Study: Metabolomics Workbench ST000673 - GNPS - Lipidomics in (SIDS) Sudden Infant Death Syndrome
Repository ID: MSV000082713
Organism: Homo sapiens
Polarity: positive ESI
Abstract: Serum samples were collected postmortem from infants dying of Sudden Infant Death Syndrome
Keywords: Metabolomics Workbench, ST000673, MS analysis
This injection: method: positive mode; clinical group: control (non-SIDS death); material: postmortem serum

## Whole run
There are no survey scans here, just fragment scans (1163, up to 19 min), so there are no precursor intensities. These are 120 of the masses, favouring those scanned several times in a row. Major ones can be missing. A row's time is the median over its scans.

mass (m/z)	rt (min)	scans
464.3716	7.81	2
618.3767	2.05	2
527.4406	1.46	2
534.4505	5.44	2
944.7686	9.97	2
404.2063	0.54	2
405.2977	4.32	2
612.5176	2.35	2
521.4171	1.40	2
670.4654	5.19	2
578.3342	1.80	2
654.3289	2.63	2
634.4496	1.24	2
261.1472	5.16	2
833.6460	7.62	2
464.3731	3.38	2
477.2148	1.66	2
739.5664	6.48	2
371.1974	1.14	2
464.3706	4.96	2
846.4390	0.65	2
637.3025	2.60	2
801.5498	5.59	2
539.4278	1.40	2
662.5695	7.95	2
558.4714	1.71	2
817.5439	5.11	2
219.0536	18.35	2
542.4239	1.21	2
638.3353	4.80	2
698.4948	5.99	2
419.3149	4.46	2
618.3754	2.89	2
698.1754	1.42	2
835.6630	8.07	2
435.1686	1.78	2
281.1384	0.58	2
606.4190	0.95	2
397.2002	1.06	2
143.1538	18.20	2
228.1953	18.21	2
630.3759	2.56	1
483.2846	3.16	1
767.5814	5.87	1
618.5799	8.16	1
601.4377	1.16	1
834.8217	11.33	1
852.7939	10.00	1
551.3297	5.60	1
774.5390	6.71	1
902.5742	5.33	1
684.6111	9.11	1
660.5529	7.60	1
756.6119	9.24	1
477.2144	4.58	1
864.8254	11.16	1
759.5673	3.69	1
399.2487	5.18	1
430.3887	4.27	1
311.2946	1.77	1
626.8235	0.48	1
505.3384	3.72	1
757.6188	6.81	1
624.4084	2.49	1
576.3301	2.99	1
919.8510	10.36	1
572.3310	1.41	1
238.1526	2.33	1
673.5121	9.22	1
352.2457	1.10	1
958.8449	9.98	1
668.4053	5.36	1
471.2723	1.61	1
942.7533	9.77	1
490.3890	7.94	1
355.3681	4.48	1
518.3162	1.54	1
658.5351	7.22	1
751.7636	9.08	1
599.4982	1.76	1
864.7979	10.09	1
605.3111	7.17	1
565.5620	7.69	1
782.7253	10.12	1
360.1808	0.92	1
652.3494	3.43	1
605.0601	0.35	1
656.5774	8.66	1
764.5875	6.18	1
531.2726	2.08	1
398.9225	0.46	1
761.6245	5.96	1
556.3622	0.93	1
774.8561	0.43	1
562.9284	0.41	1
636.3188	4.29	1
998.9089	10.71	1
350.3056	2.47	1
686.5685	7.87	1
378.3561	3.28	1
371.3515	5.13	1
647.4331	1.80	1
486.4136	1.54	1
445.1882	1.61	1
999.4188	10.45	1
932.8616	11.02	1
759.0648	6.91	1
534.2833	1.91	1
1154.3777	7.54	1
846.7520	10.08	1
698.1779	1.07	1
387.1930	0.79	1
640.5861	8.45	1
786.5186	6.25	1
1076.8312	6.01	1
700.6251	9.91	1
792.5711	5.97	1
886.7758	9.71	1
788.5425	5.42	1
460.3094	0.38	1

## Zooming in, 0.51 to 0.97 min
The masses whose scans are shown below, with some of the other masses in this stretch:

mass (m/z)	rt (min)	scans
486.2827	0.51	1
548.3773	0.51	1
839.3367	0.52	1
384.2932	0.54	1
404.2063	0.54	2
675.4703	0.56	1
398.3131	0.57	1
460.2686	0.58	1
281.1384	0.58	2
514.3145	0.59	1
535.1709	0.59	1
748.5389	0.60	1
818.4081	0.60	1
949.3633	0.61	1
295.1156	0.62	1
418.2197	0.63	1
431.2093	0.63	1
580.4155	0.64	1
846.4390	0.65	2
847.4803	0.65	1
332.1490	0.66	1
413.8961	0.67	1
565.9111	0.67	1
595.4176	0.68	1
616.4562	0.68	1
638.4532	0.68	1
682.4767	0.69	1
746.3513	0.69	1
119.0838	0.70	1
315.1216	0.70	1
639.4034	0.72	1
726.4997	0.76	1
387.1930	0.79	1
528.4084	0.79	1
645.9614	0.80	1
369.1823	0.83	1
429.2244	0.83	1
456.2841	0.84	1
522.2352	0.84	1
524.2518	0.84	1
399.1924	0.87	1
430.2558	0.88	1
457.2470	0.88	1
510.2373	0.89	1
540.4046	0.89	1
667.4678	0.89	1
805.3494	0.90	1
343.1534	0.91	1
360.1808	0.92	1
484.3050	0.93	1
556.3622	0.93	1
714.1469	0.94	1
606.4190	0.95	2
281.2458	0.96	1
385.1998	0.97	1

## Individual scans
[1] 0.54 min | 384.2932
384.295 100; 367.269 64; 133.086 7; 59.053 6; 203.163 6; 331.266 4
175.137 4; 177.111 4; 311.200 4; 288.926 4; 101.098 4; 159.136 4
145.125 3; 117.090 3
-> Mass differences fit NH3 to 367.269. No formula scored well. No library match.

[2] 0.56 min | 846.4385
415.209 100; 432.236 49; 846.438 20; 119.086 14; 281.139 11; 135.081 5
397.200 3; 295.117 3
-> Fragments with one fitting formula: 135.081 C9H11O+, 119.086 C9H11+. No formula scored well. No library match.

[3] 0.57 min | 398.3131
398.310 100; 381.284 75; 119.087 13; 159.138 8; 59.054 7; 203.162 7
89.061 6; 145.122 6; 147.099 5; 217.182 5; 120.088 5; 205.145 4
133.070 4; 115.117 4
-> C19H44NO7+; most likely C19H40O7 as [M+NH4]+. No structure assigned.
Assigned peaks:
  398.310 precursor
  381.284 C19H41O7+
  159.138 C9H19O2+
  145.122 C8H17O2+
  119.087 C9H11+
  89.061 C4H9O2+
Possible structures for C19H40O7 [M+NH4]+ (probability):
  CCCCOCCOCCOCCOCCOCCOCCOCCC, p=0.11
  CCCCCCOCCOCCOCCOCCOCCOCCOC, p=0.09
  none of these, p=0.80

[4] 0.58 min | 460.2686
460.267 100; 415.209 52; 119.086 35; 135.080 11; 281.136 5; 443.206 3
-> Ion formula probably C26H38NO6+.
Assigned peaks:
  460.267 precursor
  415.209 C24H31O6+
  135.080 C9H11O+
  119.086 C9H11+

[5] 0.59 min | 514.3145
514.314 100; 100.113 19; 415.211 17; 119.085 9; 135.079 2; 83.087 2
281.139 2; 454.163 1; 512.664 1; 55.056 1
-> Ranked ion formulas (unconfirmed): C30H44NO6+ 0.51. If C30H44NO6+: fragments: 415.211 C24H31O6+, 281.139 C15H21O5+, 135.079 C9H11O+, 119.085 C9H11+, 100.113 C6H14N+, 83.087 C6H11+. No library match.

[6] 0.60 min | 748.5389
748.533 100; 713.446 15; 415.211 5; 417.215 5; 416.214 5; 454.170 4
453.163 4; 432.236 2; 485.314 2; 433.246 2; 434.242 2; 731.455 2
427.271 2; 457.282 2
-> No formula scored well. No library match.

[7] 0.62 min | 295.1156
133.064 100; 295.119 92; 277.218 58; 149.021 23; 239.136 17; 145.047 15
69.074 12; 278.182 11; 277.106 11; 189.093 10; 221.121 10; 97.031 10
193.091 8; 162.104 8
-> Mass differences fit H2O to 277.106, C6H10O5 to 133.064. No formula scored well. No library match.

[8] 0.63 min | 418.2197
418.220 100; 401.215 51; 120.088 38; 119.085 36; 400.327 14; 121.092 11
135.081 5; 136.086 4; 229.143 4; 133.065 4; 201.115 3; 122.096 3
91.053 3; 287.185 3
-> Fragments with one fitting formula: 135.081 C9H11O+, 119.085 C9H11+. No formula scored well. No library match.

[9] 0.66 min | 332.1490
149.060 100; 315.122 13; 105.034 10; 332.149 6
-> Likely Diethylene glycol dibenzoate, O=C(OCCOCCOC(=O)c1ccccc1)c1ccccc1 (C18H18O5, [M+NH4]+).
Assigned peaks:
  332.149 precursor
  315.122 C18H19O5+
  149.060 C9H9O2+
  105.034 C7H5O+ benzoyl
Possible structures for C18H18O5 [M+NH4]+ (probability):
  Diethylene glycol dibenzoate, O=C(OCCOCCOC(=O)c1ccccc1)c1ccccc1, p=0.87
  none of these, p=0.13

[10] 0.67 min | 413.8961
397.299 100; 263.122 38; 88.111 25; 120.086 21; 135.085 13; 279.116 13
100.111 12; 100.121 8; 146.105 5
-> Fragments with one fitting formula: 100.111 C6H14N+, 88.111 C5H14N+. No formula scored well. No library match.

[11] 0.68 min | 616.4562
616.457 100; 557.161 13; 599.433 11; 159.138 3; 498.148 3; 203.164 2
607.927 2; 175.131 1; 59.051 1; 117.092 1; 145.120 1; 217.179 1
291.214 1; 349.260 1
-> Mass differences fit NH3 to 599.433. Fragments with one fitting formula: 117.092 C6H13O2+. No formula scored well. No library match.

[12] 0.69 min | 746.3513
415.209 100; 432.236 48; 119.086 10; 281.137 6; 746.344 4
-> Fragments with one fitting formula: 119.086 C9H11+. Ranked ion formulas (unconfirmed): C42H52NO11+ 0.16. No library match.

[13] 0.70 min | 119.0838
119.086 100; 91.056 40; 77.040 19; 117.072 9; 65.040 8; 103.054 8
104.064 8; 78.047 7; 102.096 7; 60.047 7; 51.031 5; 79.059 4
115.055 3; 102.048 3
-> Fragments with one fitting formula: 103.054 C8H7+. No formula scored well. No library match.

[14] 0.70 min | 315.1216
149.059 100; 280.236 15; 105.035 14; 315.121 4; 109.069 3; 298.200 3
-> Elutes with scan 9, and together they fit one molecule, C18H18O5, as [M+NH4]+ there and [M+H]+ here. Likely Diethylene glycol dibenzoate, O=C(OCCOCCOC(=O)c1ccccc1)c1ccccc1 (C18H18O5, [M+H]+).
Assigned peaks:
  315.121 precursor
  149.059 C9H9O2+
  105.035 C7H5O+ benzoyl
Possible structures for C18H18O5 [M+H]+ (probability):
  Diethylene glycol dibenzoate, O=C(OCCOCCOC(=O)c1ccccc1)c1ccccc1, p=0.87
  none of these, p=0.13

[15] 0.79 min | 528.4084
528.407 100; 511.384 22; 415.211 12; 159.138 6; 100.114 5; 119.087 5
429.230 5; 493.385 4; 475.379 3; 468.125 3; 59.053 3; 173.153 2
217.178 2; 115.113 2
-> Ion formula probably C26H58NO9+. A better scan would help confirm this.

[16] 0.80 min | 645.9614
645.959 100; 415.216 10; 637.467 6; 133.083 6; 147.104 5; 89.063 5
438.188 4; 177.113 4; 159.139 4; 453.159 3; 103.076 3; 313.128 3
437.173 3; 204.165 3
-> Fragments with one fitting formula: 159.139 C9H19O2+, 103.076 C5H11O2+. No formula scored well. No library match.

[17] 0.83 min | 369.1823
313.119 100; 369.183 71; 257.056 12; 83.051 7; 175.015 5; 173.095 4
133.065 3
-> Ion formula probably C21H25N2O4+.
Assigned peaks:
  369.183 precursor
  313.119 C17H17N2O4+
  257.056 C13H9N2O4+

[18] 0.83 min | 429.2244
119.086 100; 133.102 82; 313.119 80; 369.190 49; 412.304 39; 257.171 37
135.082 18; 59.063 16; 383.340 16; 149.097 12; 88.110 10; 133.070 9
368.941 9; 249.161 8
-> Fragments with one fitting formula: 133.102 C10H13+, 119.086 C9H11+. No formula scored well. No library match.

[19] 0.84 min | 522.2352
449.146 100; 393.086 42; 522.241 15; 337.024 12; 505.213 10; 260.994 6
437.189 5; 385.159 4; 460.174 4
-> Ranked ion formulas (unconfirmed): C23H40NO10S+ 0.14. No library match.

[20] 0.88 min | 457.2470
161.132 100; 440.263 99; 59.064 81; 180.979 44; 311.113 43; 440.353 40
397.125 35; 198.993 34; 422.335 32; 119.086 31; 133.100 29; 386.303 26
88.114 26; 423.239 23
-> Fragments with one fitting formula: 161.132 C12H17+, 119.086 C9H11+. No formula scored well. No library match.

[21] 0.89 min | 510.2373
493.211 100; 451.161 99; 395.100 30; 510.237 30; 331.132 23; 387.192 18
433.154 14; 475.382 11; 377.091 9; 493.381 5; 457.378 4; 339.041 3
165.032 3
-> C22H42NO8P2+; most likely C22H38O8P2 as [M+NH4]+. No structure assigned. A better scan would help confirm this.
Assigned peaks:
  510.237 precursor
  493.211 C22H39O8P2+
  451.161 C19H33O8P2+
  433.154 C19H31O7P2+
  395.100 C15H25O8P2+

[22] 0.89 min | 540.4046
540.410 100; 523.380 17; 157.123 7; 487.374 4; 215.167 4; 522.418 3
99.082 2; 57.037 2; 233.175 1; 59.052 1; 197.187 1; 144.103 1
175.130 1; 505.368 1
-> Mass differences fit NH3 to 523.380. Fragments with one fitting formula: 157.123 C9H17O2+, 144.103 C7H14NO2+. No formula scored well. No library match.

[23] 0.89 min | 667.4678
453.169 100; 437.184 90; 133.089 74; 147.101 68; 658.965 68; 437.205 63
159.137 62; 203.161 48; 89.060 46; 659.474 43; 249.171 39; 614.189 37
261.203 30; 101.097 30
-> Fragments with one fitting formula: 101.097 C6H13O+, 89.060 C4H9O2+. No formula scored well. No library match.

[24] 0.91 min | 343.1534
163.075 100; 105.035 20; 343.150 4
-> [M+H]+ of C20H22O5; best candidate, uncertain: Di(propylene glycol) dibenzoate, CC(COCC(C)OC(=O)c1ccccc1)OC(=O)c1ccccc1. Likely class: Benzene and substituted derivatives. A better scan would help confirm this.
Assigned peaks:
  343.150 precursor
  163.075 C10H11O2+
Possible structures for C20H22O5 [M+H]+ (probability):
  Di(propylene glycol) dibenzoate, CC(COCC(C)OC(=O)c1ccccc1)OC(=O)c1ccccc1, p=0.57
  2-(2-benzoyloxypropoxy)propyl benzoate, CC(COC(=O)c1ccccc1)OCC(C)OC(=O)c1ccccc1, p=0.10
  3-(3-benzoyloxypropoxy)propyl benzoate, O=C(OCCCOCCCOC(=O)c1ccccc1)c1ccccc1, p=0.09
  2-(1-benzoyloxypropan-2-yloxy)propyl benzoate, CC(COC(=O)c1ccccc1)OC(C)COC(=O)c1ccccc1, p=0.08
  none of these, p=0.16

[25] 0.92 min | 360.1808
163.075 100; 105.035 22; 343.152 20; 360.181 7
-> Comes out with scan 24, and the two masses fit one molecule, C20H22O5, as [M+H]+ there and [M+NH4]+ here. Tentatively Di(propylene glycol) dibenzoate, CC(COCC(C)OC(=O)c1ccccc1)OC(=O)c1ccccc1 or a related isomer (C20H22O5, [M+NH4]+).
Assigned peaks:
  360.181 precursor
  343.152 C20H23O5+
  163.075 C10H11O2+
  105.035 C7H5O+
Possible structures for C20H22O5 [M+NH4]+ (probability):
  Di(propylene glycol) dibenzoate, CC(COCC(C)OC(=O)c1ccccc1)OC(=O)c1ccccc1, p=0.40
  3-(3-benzoyloxypropoxy)propyl benzoate, O=C(OCCCOCCCOC(=O)c1ccccc1)c1ccccc1, p=0.08
  2-(2-benzoyloxypropoxy)propyl benzoate, CC(COC(=O)c1ccccc1)OCC(C)OC(=O)c1ccccc1, p=0.04
  2-(1-benzoyloxypropan-2-yloxy)propyl benzoate, CC(COC(=O)c1ccccc1)OC(C)COC(=O)c1ccccc1, p=0.03
  none of these, p=0.45

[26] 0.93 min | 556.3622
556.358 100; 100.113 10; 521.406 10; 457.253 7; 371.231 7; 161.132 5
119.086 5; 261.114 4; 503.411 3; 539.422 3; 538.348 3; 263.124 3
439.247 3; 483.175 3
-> Fragments with one fitting formula: 119.086 C9H11+, 100.113 C6H14N+. No formula scored well. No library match.

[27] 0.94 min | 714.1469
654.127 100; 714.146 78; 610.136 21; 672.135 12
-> Mass differences fit C2H2O to 672.135, C2H4O2 to 654.127. Ranked ion formulas (unconfirmed): C22H37NO23P+ 0.20. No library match.

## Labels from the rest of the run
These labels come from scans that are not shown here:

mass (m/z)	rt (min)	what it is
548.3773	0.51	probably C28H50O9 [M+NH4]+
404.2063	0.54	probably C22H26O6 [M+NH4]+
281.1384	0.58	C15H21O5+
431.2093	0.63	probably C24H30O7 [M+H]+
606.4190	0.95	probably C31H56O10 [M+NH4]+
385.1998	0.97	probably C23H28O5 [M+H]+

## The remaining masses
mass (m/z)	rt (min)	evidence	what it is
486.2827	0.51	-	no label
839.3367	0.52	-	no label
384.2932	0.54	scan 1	no label
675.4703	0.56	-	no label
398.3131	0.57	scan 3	probably C19H40O7 [M+NH4]+
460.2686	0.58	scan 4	tentatively C26H38NO6+
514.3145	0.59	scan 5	no label
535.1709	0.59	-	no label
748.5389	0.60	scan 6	no label
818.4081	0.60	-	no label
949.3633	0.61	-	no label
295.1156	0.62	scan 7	no label
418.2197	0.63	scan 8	no label
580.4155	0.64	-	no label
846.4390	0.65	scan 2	no label
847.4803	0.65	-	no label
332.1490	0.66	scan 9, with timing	probably [M+NH4]+ of the molecule that gives 315.1216 (likely Diethylene glycol dibenzoate), usually a lab contaminant
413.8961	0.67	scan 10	no label
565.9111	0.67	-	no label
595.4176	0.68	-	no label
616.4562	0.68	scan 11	no label
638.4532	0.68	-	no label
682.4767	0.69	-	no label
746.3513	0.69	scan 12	no label
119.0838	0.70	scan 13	no label
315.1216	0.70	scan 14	likely Diethylene glycol dibenzoate, C18H18O5 [M+H]+, usually a lab contaminant
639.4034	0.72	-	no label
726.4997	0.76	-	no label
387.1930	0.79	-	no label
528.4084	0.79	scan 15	tentatively C26H58NO9+
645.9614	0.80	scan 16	no label
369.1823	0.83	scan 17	tentatively C21H25N2O4+
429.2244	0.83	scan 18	no label
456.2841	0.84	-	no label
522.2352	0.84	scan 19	no label
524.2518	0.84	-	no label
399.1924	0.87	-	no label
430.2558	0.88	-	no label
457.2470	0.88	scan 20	no label
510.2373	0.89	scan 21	probably C22H38O8P2 [M+NH4]+
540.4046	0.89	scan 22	no label
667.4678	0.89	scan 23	no label
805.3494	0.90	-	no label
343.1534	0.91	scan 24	tentatively Di(propylene glycol) dibenzoate, C20H22O5 [M+H]+, usually a lab contaminant
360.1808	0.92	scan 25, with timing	probably [M+NH4]+ of the molecule that gives 343.1534 (tentatively Di(propylene glycol) dibenzoate), usually a lab contaminant
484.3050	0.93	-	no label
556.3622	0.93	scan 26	no label
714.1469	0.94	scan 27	no label
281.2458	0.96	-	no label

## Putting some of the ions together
- At 0.70 min, 2 masses probably come from one molecule, likely Diethylene glycol dibenzoate (C18H18O5), usually a lab contaminant: 315.1216 [M+H]+ and 332.1490 [M+NH4]+.
- At 0.91 min, 2 masses probably come from one molecule, tentatively Di(propylene glycol) dibenzoate (C20H22O5), usually a lab contaminant: 343.1534 [M+H]+ and 360.1808 [M+NH4]+.